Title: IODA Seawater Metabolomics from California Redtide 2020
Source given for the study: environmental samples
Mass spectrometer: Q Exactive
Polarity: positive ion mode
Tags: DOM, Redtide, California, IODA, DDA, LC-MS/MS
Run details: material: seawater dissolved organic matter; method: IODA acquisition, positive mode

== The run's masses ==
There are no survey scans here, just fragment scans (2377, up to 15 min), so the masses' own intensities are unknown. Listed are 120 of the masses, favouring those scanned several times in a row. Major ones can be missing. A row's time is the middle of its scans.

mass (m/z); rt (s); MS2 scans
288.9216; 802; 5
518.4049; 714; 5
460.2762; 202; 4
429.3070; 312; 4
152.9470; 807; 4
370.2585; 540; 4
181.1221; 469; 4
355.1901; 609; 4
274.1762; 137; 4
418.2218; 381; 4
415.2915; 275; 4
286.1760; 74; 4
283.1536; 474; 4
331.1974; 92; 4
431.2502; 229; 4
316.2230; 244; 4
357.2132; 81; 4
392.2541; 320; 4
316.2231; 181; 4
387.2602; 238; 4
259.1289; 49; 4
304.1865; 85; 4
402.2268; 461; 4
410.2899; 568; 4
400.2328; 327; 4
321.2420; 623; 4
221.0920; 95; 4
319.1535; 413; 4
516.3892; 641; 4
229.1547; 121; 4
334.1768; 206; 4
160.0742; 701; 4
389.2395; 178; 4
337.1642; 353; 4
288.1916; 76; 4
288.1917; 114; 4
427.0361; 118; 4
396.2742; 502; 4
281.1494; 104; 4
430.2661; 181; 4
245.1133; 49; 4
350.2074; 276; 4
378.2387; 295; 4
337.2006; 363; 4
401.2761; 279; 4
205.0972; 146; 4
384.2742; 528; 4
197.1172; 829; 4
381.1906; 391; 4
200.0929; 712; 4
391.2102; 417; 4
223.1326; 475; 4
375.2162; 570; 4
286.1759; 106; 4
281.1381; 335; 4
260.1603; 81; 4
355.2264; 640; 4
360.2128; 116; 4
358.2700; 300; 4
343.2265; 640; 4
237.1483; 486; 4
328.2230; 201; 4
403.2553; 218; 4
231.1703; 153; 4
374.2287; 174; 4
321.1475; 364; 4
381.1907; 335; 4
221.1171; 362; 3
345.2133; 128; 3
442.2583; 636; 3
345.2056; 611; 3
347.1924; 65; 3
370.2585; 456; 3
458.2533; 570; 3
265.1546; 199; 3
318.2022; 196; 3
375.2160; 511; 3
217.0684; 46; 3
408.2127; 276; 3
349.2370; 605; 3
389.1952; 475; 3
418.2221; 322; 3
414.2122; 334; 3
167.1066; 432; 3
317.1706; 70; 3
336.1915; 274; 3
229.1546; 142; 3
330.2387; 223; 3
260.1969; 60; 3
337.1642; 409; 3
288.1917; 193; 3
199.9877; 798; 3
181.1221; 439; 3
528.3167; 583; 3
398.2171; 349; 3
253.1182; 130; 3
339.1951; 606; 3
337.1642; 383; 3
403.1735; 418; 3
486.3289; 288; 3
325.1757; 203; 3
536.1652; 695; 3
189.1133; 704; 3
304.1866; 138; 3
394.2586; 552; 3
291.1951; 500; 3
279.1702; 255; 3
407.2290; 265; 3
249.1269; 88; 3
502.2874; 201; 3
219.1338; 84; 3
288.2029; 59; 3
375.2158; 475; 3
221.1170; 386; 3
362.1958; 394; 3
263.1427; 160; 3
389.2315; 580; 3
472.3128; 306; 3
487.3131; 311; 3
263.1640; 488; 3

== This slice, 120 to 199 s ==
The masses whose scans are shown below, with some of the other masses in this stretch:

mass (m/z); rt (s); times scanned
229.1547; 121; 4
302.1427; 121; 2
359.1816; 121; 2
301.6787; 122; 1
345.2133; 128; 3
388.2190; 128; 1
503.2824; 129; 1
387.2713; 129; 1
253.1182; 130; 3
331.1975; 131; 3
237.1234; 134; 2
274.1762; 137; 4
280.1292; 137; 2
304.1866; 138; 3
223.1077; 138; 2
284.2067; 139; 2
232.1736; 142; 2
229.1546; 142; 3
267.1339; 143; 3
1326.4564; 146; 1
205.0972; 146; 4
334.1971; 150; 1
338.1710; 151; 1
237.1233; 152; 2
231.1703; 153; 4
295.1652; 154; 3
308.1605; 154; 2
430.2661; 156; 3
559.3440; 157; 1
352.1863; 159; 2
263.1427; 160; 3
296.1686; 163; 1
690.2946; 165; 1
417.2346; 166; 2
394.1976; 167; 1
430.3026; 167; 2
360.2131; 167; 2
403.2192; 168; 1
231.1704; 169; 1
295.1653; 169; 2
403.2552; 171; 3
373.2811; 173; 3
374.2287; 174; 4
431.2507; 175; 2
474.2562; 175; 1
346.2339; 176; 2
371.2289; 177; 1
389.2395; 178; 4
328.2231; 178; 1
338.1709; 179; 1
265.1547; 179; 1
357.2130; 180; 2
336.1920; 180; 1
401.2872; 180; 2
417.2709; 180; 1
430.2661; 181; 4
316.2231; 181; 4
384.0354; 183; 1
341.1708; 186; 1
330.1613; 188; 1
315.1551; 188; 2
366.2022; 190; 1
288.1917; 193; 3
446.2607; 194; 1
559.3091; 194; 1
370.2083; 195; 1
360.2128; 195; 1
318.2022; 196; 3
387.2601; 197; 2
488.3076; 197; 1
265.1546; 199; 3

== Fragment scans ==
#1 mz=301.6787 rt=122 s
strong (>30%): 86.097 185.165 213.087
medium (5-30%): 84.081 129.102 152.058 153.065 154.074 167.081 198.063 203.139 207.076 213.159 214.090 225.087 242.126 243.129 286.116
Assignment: Small ions: 86.097 C5H12N+, 84.081 C5H10N+.

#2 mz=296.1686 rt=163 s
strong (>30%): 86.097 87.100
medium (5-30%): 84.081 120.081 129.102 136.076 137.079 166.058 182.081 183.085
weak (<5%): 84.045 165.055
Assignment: [M+H]+ of C15H22N2O4; a weak lead is H-Leu-Tyr-OH, CC(C)CC(N)C(=O)NC(Cc1ccc(O)cc1)C(=O)O or something close to it. What was isolated is the M+1 isotope of that ion. Confidence 0.53.

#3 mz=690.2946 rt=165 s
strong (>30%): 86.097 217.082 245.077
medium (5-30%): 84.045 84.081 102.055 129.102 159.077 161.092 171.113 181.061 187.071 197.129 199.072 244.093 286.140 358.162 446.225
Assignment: Small ions: 171.113 C8H15N2O2+, 161.092 C6H13N2O3+, 159.077 C6H11N2O3+, 129.102 C6H13N2O+, 102.055 C4H8NO2+, 86.097 C5H12N+, 84.081 C5H10N+, 84.045 C4H6NO+.

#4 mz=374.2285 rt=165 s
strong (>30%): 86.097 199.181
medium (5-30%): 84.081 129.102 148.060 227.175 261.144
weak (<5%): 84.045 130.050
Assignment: [M+H]+ of C17H31N3O6; a weak lead is Ile-Ile-Glu, CCC(C)C(N)C(=O)NC(C(=O)NC(CCC(=O)O)C(=O)O)C(C)CC or something close to it. Confidence 0.51.
Annotated peaks: 261.144 C11H21N2O5+; 227.175 C12H23N2O2+; 199.181 C11H23N2O+; 148.060 C5H10NO4+; 129.102 C6H13N2O+; 86.097 C5H12N+; 84.081 C5H10N+
Possible structures for C17H31N3O6 [M+H]+ (probability): Ile-Ile-Glu, CCC(C)C(N)C(=O)NC(C(=O)NC(CCC(=O)O)C(=O)O)C(C)CC (0.17); Leu-Leu-Glu, CC(C)CC(N)C(=O)NC(CC(C)C)C(=O)NC(CCC(=O)O)C(=O)O (0.10); Ile-Leu-Glu, CCC(C)C(N)C(=O)NC(CC(C)C)C(=O)NC(CCC(=O)O)C(=O)O (0.07); Leu-Ile-Glu, CCC(C)C(NC(=O)C(N)CC(C)C)C(=O)NC(CCC(=O)O)C(=O)O (0.05); something else (0.61)

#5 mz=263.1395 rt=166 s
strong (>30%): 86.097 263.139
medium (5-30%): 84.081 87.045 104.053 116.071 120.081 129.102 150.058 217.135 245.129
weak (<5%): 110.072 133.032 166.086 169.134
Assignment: Best ion formula, uncertain: C14H19N2O3+. This scan alone may not settle the call. Confidence 0.67.
Annotated peaks: 263.139 C14H19N2O3+ precursor; 245.129 C14H17N2O2+; 166.086 C9H12NO2+; 129.102 C6H13N2O+; 120.081 C8H10N+; 116.071 C5H10NO2+; 87.045 C4H7O2+; 86.097 C5H12N+; 84.081 C5H10N+
Possible structures for C14H18N2O3 [M+H]+ (probability): Reposal, CCC1(C2=CC3CCC(C2)C3)C(=O)NC(=O)NC1=O (0.20); something else (0.80)

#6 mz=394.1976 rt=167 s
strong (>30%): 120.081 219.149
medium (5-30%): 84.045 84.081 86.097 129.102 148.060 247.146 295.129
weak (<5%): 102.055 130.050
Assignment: [M+H]+ of C19H27N3O6; probably Val-Phe-Glu, CC(C)C(N)C(=O)NC(Cc1ccccc1)C(=O)NC(CCC(=O)O)C(=O)O or a near isomer. Confidence 0.70. Class: Polypeptides.
Annotated peaks: 295.129 C14H19N2O5+; 219.149 C13H19N2O+; 148.060 C5H10NO4+; 130.050 C5H8NO3+; 129.102 C6H13N2O+; 120.081 C8H10N+; 86.097 C5H12N+; 84.081 C5H10N+; 84.045 C4H6NO+

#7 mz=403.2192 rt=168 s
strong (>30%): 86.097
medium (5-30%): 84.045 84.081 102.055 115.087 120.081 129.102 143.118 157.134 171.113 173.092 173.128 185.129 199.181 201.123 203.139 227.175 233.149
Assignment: Ion C17H31N4O7+, likely [M+H]+ of C17H30N4O7; structure open. Confidence 0.82.
Annotated peaks: 233.149 C10H21N2O4+; 227.175 C12H23N2O2+; 203.139 C9H19N2O3+; 201.123 C9H17N2O3+; 199.181 C11H23N2O+; 185.129 C9H17N2O2+; 173.128 C8H17N2O2+; 173.092 C7H13N2O3+; 171.113 C8H15N2O2+; 157.134 C8H17N2O+; 143.118 C7H15N2O+; 129.102 C6H13N2O+; 120.081 C8H10N+; 115.087 C5H11N2O+; 102.055 C4H8NO2+; 86.097 C5H12N+; 84.081 C5H10N+; 84.045 C4H6NO+

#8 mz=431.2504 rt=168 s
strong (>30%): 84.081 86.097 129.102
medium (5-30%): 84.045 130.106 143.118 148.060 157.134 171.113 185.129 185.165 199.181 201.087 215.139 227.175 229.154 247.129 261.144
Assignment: Ion C19H35N4O7+, likely [M+H]+ of C19H34N4O7; structure open. Confidence 0.81.
Annotated peaks: 247.129 C10H19N2O5+; 229.154 C11H21N2O3+; 227.175 C12H23N2O2+; 215.139 C10H19N2O3+; 201.087 C8H13N2O4+; 199.181 C11H23N2O+; 185.165 C10H21N2O+; 185.129 C9H17N2O2+; 171.113 C8H15N2O2+; 157.134 C8H17N2O+; 148.060 C5H10NO4+; 143.118 C7H15N2O+; 129.102 C6H13N2O+; 86.097 C5H12N+; 84.081 C5H10N+; 84.045 C4H6NO+

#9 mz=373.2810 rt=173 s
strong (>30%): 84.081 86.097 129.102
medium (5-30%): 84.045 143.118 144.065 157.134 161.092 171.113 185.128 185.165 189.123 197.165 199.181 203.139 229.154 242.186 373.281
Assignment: [M+H]+ of C18H36N4O4; a weak lead is Leu-Lys-Leu, CC(C)CC(N)C(=O)NC(CCCCN)C(=O)NC(CC(C)C)C(=O)O or something close to it. Confidence 0.52.
Annotated peaks: 373.281 C18H37N4O4+ precursor; 242.186 C12H24N3O2+; 229.154 C11H21N2O3+; 203.139 C9H19N2O3+; 199.181 C11H23N2O+; 197.165 C11H21N2O+; 189.123 C8H17N2O3+; 185.165 C10H21N2O+; 185.128 C9H17N2O2+; 171.113 C8H15N2O2+; 161.092 C6H13N2O3+; 157.134 C8H17N2O+; 144.065 C6H10NO3+; 143.118 C7H15N2O+; 129.102 C6H13N2O+; 86.097 C5H12N+; 84.081 C5H10N+; 84.045 C4H6NO+

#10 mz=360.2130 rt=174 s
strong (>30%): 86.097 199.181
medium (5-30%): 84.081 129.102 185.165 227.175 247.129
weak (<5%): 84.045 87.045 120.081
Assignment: Ion C16H30N3O6+, likely [M+H]+ of C16H29N3O6; structure open. Confidence 0.97.
Annotated peaks: 247.129 C10H19N2O5+; 227.175 C12H23N2O2+; 199.181 C11H23N2O+; 185.165 C10H21N2O+; 129.102 C6H13N2O+; 86.097 C5H12N+; 84.081 C5H10N+
Possible structures for C16H29N3O6 [M+H]+ (probability): Ile-Ile-Asp, CCC(C)C(N)C(=O)NC(C(=O)NC(CC(=O)O)C(=O)O)C(C)CC (0.11); Ile-Leu-Asp, CCC(C)C(N)C(=O)NC(CC(C)C)C(=O)NC(CC(=O)O)C(=O)O (0.09); Leu-Ile-Asp, CCC(C)C(NC(=O)C(N)CC(C)C)C(=O)NC(CC(=O)O)C(=O)O (0.08); Leu-Leu-Asp, CC(C)CC(N)C(=O)NC(CC(C)C)C(=O)NC(CC(=O)O)C(=O)O (0.06); something else (0.66)

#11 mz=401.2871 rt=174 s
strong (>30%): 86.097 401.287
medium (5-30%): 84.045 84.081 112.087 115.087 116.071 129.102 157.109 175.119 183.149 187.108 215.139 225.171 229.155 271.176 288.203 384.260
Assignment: [M+H]+ of C18H36N6O4; probably isoleucylleucylarginine, CCC(C)C(N)C(=O)NC(CC(C)C)C(=O)NC(CCCN=C(N)N)C(=O)O or a near isomer. Confidence 0.82. Class: Polypeptides.
Annotated peaks: 401.287 C18H37N6O4+ precursor; 384.260 C18H34N5O4+; 288.203 C12H26N5O3+; 271.176 C12H23N4O3+; 229.155 C11H21N2O3+; 225.171 C11H21N4O+; 215.139 C10H19N2O3+; 187.108 C8H15N2O3+; 183.149 C10H19N2O+; 175.119 C6H15N4O2+; 157.109 C6H13N4O+; 129.102 C6H13N2O+; 116.071 C5H10NO2+; 115.087 C5H11N2O+; 112.087 C5H10N3+; 86.097 C5H12N+; 84.081 C5H10N+; 84.045 C4H6NO+

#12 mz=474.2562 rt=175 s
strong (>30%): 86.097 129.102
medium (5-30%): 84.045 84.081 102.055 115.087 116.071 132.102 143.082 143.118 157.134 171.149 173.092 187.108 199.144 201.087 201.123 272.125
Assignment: Best ion formula, uncertain: C20H36N5O8+. Confidence 0.51.
Annotated peaks: 272.125 C11H18N3O5+; 201.123 C9H17N2O3+; 201.087 C8H13N2O4+; 199.144 C10H19N2O2+; 187.108 C8H15N2O3+; 173.092 C7H13N2O3+; 171.149 C9H19N2O+; 157.134 C8H17N2O+; 143.118 C7H15N2O+; 143.082 C6H11N2O2+; 132.102 C6H14NO2+; 129.102 C6H13N2O+; 116.071 C5H10NO2+; 115.087 C5H11N2O+; 102.055 C4H8NO2+; 86.097 C5H12N+; 84.081 C5H10N+; 84.045 C4H6NO+

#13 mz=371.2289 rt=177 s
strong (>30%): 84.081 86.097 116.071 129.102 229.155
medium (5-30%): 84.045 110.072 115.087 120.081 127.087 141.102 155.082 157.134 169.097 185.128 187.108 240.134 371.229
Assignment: Best ion formula, uncertain: C17H31N4O5+. Confidence 0.59.
Annotated peaks: 371.229 C17H31N4O5+ precursor; 240.134 C11H18N3O3+; 229.155 C11H21N2O3+; 187.108 C8H15N2O3+; 185.128 C9H17N2O2+; 169.097 C8H13N2O2+; 157.134 C8H17N2O+; 155.082 C7H11N2O2+; 141.102 C7H13N2O+; 129.102 C6H13N2O+; 127.087 C6H11N2O+; 120.081 C8H10N+; 116.071 C5H10NO2+; 115.087 C5H11N2O+; 110.072 C5H8N3+; 86.097 C5H12N+; 84.081 C5H10N+; 84.045 C4H6NO+

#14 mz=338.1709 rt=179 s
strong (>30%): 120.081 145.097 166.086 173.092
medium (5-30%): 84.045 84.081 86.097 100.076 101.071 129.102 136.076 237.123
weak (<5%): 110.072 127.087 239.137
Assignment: [M+H]+ of C16H23N3O5; a weak lead is Ala-Thr-Phe, CC(N)C(=O)NC(C(=O)NC(Cc1ccccc1)C(=O)O)C(C)O or something close to it. Confidence 0.50.
Annotated peaks: 237.123 C12H17N2O3+; 173.092 C7H13N2O3+; 166.086 C9H12NO2+; 136.076 C8H10NO+; 129.102 C6H13N2O+; 127.087 C6H11N2O+; 120.081 C8H10N+; 110.072 C5H8N3+; 101.071 C4H9N2O+; 100.076 C5H10NO+; 86.097 C5H12N+; 84.081 C5H10N+; 84.045 C4H6NO+

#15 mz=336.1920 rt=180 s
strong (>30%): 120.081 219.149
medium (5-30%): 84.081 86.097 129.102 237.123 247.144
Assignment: [M+H]+ of C17H25N3O4; a weak lead is Ala-Val-Phe, CC(N)C(=O)NC(C(=O)NC(Cc1ccccc1)C(=O)O)C(C)C or something close to it. Confidence 0.51.
Annotated peaks: 247.144 C14H19N2O2+; 237.123 C12H17N2O3+; 219.149 C13H19N2O+; 129.102 C6H13N2O+; 120.081 C8H10N+; 86.097 C5H12N+; 84.081 C5H10N+

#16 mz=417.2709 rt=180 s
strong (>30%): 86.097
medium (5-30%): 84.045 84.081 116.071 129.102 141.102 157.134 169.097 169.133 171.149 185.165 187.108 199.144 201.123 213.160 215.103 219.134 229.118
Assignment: Ion C19H37N4O6+, likely [M+H]+ of C19H36N4O6; structure open. Confidence 0.82.
Annotated peaks: 229.118 C10H17N2O4+; 219.134 C9H19N2O4+; 215.103 C9H15N2O4+; 213.160 C11H21N2O2+; 201.123 C9H17N2O3+; 199.144 C10H19N2O2+; 187.108 C8H15N2O3+; 185.165 C10H21N2O+; 171.149 C9H19N2O+; 169.133 C9H17N2O+; 169.097 C8H13N2O2+; 157.134 C8H17N2O+; 141.102 C7H13N2O+; 129.102 C6H13N2O+; 116.071 C5H10NO2+; 86.097 C5H12N+; 84.081 C5H10N+; 84.045 C4H6NO+

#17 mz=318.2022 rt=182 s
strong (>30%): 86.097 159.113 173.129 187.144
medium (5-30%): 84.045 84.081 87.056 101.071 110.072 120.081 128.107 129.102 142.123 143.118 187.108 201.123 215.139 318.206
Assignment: Ion C14H28N3O5+, likely [M+H]+ of C14H27N3O5; structure open. Confidence 0.92.
Annotated peaks: 318.206 C14H28N3O5+ precursor; 215.139 C10H19N2O3+; 201.123 C9H17N2O3+; 187.144 C9H19N2O2+; 187.108 C8H15N2O3+; 173.129 C8H17N2O2+; 159.113 C7H15N2O2+; 143.118 C7H15N2O+; 142.123 C8H16NO+; 129.102 C6H13N2O+; 128.107 C7H14NO+; 120.081 C8H10N+; 110.072 C5H8N3+; 101.071 C4H9N2O+; 87.056 C3H7N2O+; 86.097 C5H12N+; 84.081 C5H10N+; 84.045 C4H6NO+
Possible structures for C14H27N3O5 [M+H]+ (probability): Ser-Val-Ile, CCC(C)C(NC(=O)C(NC(=O)C(N)CO)C(C)C)C(=O)O (0.20); Ser-Val-Leu, CC(C)CC(NC(=O)C(NC(=O)C(N)CO)C(C)C)C(=O)O (0.15); Ser-Leu-Val, CC(C)CC(NC(=O)C(N)CO)C(=O)NC(C(=O)O)C(C)C (0.07); something else (0.58)

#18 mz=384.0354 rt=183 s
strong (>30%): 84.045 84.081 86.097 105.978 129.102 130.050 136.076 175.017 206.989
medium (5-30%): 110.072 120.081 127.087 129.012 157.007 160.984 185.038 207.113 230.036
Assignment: Small ions: 136.076 C8H10NO+, 130.050 C5H8NO3+, 129.102 C6H13N2O+, 127.087 C6H11N2O+, 120.081 C8H10N+, 110.072 C5H8N3+, 86.097 C5H12N+, 84.081 C5H10N+, 84.045 C4H6NO+.

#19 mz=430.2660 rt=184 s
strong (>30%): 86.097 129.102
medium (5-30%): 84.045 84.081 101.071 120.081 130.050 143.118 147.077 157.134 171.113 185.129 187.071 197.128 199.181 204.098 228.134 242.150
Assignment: Ion C19H36N5O6+, likely [M+H]+ of C19H35N5O6; structure open. Confidence 0.89.
Annotated peaks: 242.150 C11H20N3O3+; 228.134 C10H18N3O3+; 204.098 C7H14N3O4+; 199.181 C11H23N2O+; 197.128 C10H17N2O2+; 187.071 C7H11N2O4+; 185.129 C9H17N2O2+; 171.113 C8H15N2O2+; 157.134 C8H17N2O+; 147.077 C5H11N2O3+; 143.118 C7H15N2O+; 130.050 C5H8NO3+; 129.102 C6H13N2O+; 120.081 C8H10N+; 101.071 C4H9N2O+; 86.097 C5H12N+; 84.081 C5H10N+; 84.045 C4H6NO+

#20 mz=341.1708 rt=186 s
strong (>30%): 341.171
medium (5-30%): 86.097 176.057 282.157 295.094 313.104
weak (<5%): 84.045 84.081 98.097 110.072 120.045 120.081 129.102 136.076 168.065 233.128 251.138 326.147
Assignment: Small ions: 136.076 C8H10NO+, 129.102 C6H13N2O+, 120.081 C8H10N+, 110.072 C5H8N3+, 98.097 C6H12N+, 86.097 C5H12N+, 84.081 C5H10N+, 84.045 C4H6NO+.

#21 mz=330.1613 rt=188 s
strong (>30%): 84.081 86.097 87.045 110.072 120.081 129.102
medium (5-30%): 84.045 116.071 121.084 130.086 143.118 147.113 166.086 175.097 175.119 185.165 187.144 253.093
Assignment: Small ions: 143.118 C7H15N2O+, 130.086 C6H12NO2+, 129.102 C6H13N2O+, 120.081 C8H10N+, 116.071 C5H10NO2+, 110.072 C5H8N3+, 87.045 C4H7O2+, 86.097 C5H12N+, 84.081 C5H10N+, 84.045 C4H6NO+. Ranked ion formulas (unconfirmed): C18H21FN3O2+, score 0.49.

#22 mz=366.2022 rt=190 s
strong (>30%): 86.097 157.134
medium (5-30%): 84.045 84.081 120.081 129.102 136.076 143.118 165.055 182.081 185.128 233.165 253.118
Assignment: Ion C18H28N3O5+, likely [M+H]+ of C18H27N3O5; structure open. Confidence 0.97. Class: Polypeptides.
Annotated peaks: 253.118 C12H17N2O4+; 233.165 C14H21N2O+; 185.128 C9H17N2O2+; 182.081 C9H12NO3+; 165.055 C9H9O3+; 157.134 C8H17N2O+; 143.118 C7H15N2O+; 136.076 C8H10NO+; 129.102 C6H13N2O+; 120.081 C8H10N+; 86.097 C5H12N+; 84.081 C5H10N+; 84.045 C4H6NO+
Possible structures for C18H27N3O5 [M+H]+ (probability): Ile-Ala-Tyr, CCC(C)C(N)C(=O)NC(C)C(=O)NC(Cc1ccc(O)cc1)C(=O)O (0.17); Ala-Ile-Tyr, CCC(C)C(NC(=O)C(C)N)C(=O)NC(Cc1ccc(O)cc1)C(=O)O (0.10); Leu-Ala-Tyr, CC(C)CC(N)C(=O)NC(C)C(=O)NC(Cc1ccc(O)cc1)C(=O)O (0.06); something else (0.67)

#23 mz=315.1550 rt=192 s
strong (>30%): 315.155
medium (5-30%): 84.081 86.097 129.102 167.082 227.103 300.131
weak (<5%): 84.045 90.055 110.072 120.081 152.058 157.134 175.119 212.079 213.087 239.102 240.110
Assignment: Best ion formula, uncertain: C14H23N2O6+. Confidence 0.58.
Annotated peaks: 315.155 C14H23N2O6+ precursor; 300.131 C13H20N2O6+•; 240.110 C11H16N2O4+•; 239.102 C11H15N2O4+; 227.103 C10H15N2O4+; 213.087 C9H13N2O4+; 212.079 C9H12N2O4+•; 167.082 C8H11N2O2+; 157.134 C8H17N2O+; 152.058 C7H8N2O2+•; 129.102 C6H13N2O+; 120.081 C8H10N+; 90.055 C3H8NO2+; 86.097 C5H12N+; 84.081 C5H10N+; 84.045 C4H6NO+

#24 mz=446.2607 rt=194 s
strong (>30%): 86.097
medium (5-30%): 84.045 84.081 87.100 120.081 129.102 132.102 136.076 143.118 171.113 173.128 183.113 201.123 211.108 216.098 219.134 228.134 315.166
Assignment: Best ion formula, uncertain: C19H36N5O7+. This spectrum alone may not be enough to confirm it. Confidence 0.59.
Annotated peaks: 315.166 C13H23N4O5+; 228.134 C10H18N3O3+; 219.134 C9H19N2O4+; 216.098 C8H14N3O4+; 211.108 C10H15N2O3+; 201.123 C9H17N2O3+; 183.113 C9H15N2O2+; 173.128 C8H17N2O2+; 171.113 C8H15N2O2+; 143.118 C7H15N2O+; 136.076 C8H10NO+; 132.102 C6H14NO2+; 129.102 C6H13N2O+; 120.081 C8H10N+; 86.097 C5H12N+; 84.081 C5H10N+; 84.045 C4H6NO+

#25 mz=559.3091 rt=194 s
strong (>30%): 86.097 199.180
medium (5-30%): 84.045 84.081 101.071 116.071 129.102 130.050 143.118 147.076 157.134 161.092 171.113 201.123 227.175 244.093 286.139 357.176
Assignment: Best ion formula, uncertain: C24H43N6O9+. This spectrum alone may not be enough to confirm it. Confidence 0.54.
Annotated peaks: 357.176 C15H25N4O6+; 286.139 C12H20N3O5+; 244.093 C9H14N3O5+; 227.175 C12H23N2O2+; 201.123 C9H17N2O3+; 199.180 C11H23N2O+; 171.113 C8H15N2O2+; 161.092 C6H13N2O3+; 157.134 C8H17N2O+; 147.076 C5H11N2O3+; 143.118 C7H15N2O+; 130.050 C5H8NO3+; 129.102 C6H13N2O+; 116.071 C5H10NO2+; 101.071 C4H9N2O+; 86.097 C5H12N+; 84.081 C5H10N+; 84.045 C4H6NO+

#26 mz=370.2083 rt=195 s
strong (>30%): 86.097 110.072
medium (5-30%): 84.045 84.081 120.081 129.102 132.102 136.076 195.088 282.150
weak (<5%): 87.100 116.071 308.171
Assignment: Best ion formula, uncertain: C16H28N5O5+. This spectrum alone may not be enough to confirm it. Confidence 0.57.
Annotated peaks: 195.088 C8H11N4O2+; 136.076 C8H10NO+; 132.102 C6H14NO2+; 129.102 C6H13N2O+; 120.081 C8H10N+; 110.072 C5H8N3+; 86.097 C5H12N+; 84.081 C5H10N+; 84.045 C4H6NO+

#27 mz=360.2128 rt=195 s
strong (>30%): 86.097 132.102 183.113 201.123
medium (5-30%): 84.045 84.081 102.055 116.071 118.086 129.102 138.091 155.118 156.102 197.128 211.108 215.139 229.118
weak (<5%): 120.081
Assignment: [M+H]+ of C16H29N3O6; a weak lead is Glu-Val-Ile, CCC(C)C(NC(=O)C(NC(=O)C(N)CCC(=O)O)C(C)C)C(=O)O or something close to it. Confidence 0.52.
Annotated peaks: 229.118 C10H17N2O4+; 215.139 C10H19N2O3+; 211.108 C10H15N2O3+; 201.123 C9H17N2O3+; 197.128 C10H17N2O2+; 183.113 C9H15N2O2+; 156.102 C8H14NO2+; 155.118 C8H15N2O+; 138.091 C8H12NO+; 132.102 C6H14NO2+; 129.102 C6H13N2O+; 120.081 C8H10N+; 118.086 C5H12NO2+; 116.071 C5H10NO2+; 102.055 C4H8NO2+; 86.097 C5H12N+; 84.081 C5H10N+; 84.045 C4H6NO+
Possible structures for C16H29N3O6 [M+H]+ (probability): Glu-Val-Ile, CCC(C)C(NC(=O)C(NC(=O)C(N)CCC(=O)O)C(C)C)C(=O)O (0.25); Glu-Val-Leu, CC(C)CC(NC(=O)C(NC(=O)C(N)CCC(=O)O)C(C)C)C(=O)O (0.13); something else (0.62)

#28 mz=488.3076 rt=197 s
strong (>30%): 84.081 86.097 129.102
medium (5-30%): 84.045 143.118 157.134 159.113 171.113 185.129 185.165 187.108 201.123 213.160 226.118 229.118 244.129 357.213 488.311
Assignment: Ion C22H42N5O7+, likely [M+H]+ of C22H41N5O7; structure open. Confidence 0.81.
Annotated peaks: 488.311 C22H42N5O7+ precursor; 357.213 C16H29N4O5+; 244.129 C10H18N3O4+; 229.118 C10H17N2O4+; 226.118 C10H16N3O3+; 213.160 C11H21N2O2+; 201.123 C9H17N2O3+; 187.108 C8H15N2O3+; 185.165 C10H21N2O+; 185.129 C9H17N2O2+; 171.113 C8H15N2O2+; 159.113 C7H15N2O2+; 157.134 C8H17N2O+; 143.118 C7H15N2O+; 129.102 C6H13N2O+; 86.097 C5H12N+; 84.081 C5H10N+; 84.045 C4H6NO+

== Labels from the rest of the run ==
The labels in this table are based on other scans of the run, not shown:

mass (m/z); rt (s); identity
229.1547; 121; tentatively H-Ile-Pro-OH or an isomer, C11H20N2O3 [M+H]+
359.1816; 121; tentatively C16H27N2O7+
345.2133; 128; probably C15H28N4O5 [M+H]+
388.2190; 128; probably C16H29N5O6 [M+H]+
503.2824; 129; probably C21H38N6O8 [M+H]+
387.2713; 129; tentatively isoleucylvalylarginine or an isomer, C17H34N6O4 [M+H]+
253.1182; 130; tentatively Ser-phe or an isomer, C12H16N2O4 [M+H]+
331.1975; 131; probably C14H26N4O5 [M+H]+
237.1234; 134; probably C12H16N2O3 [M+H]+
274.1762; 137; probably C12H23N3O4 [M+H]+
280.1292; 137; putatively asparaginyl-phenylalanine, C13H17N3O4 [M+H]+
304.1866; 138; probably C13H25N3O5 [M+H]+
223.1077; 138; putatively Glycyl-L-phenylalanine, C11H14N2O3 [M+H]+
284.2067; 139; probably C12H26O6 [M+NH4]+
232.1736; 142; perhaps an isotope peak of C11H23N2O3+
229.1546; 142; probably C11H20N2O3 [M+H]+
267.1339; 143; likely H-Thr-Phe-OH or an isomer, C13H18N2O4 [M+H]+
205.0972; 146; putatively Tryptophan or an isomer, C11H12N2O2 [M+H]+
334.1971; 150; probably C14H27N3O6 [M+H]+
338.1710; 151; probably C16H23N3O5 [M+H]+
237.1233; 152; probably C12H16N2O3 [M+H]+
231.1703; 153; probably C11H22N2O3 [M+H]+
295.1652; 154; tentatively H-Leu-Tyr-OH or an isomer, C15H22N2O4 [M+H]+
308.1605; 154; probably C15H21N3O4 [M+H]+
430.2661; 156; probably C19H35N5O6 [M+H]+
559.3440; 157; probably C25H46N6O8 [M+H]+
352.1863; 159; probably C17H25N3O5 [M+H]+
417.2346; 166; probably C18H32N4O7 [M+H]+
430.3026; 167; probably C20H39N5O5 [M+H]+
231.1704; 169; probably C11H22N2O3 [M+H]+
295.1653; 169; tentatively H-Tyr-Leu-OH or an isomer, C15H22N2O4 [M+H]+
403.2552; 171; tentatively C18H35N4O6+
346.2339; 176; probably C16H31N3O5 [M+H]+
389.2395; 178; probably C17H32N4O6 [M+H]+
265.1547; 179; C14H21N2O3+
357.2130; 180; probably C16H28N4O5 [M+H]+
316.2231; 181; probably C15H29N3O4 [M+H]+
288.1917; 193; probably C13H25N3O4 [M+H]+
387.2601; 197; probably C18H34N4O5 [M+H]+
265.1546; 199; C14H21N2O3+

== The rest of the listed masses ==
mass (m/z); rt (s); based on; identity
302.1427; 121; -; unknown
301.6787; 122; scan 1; unknown
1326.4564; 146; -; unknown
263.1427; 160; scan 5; tentatively C14H19N2O3+
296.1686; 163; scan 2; perhaps an isotope peak of C15H23N2O4+
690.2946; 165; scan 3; unknown
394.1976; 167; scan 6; likely Val-Phe-Glu or an isomer, C19H27N3O6 [M+H]+
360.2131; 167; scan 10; probably C16H29N3O6 [M+H]+
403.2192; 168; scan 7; probably C17H30N4O7 [M+H]+
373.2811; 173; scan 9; tentatively Leu-Lys-Leu or an isomer, C18H36N4O4 [M+H]+
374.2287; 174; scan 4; tentatively Ile-Ile-Glu or an isomer, C17H31N3O6 [M+H]+
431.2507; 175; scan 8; probably C19H34N4O7 [M+H]+
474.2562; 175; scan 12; tentatively C20H36N5O8+
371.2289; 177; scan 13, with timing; probably [M+H-H2O]+ of the molecule that gives 389.2395 (C17H32N4O6)
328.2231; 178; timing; probably [M+H-H2O]+ of the molecule that gives 346.2339 (C16H31N3O5)
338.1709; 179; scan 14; tentatively Ala-Thr-Phe or an isomer, C16H23N3O5 [M+H]+
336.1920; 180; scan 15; tentatively Ala-Val-Phe or an isomer, C17H25N3O4 [M+H]+
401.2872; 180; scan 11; likely isoleucylleucylarginine or an isomer, C18H36N6O4 [M+H]+
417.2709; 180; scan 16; probably C19H36N4O6 [M+H]+
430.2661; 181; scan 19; probably C19H35N5O6 [M+H]+
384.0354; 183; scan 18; unknown
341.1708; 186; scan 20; unknown
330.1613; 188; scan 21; unknown
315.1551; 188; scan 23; tentatively C14H23N2O6+
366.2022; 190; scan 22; probably C18H27N3O5 [M+H]+
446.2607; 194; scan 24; tentatively C19H36N5O7+
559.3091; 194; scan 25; tentatively C24H43N6O9+
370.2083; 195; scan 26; tentatively C16H28N5O5+
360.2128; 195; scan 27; tentatively Glu-Val-Ile or an isomer, C16H29N3O6 [M+H]+
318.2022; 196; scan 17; probably C14H27N3O5 [M+H]+
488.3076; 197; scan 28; probably C22H41N5O7 [M+H]+

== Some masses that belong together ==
- At 176 s, 2 masses probably come from one molecule, C16H31N3O5: 346.2339 [M+H]+ and 328.2231 [M+H-H2O]+.
- At 178 s, 2 masses probably come from one molecule, C17H32N4O6: 389.2395 [M+H]+ and 371.2289 [M+H-H2O]+.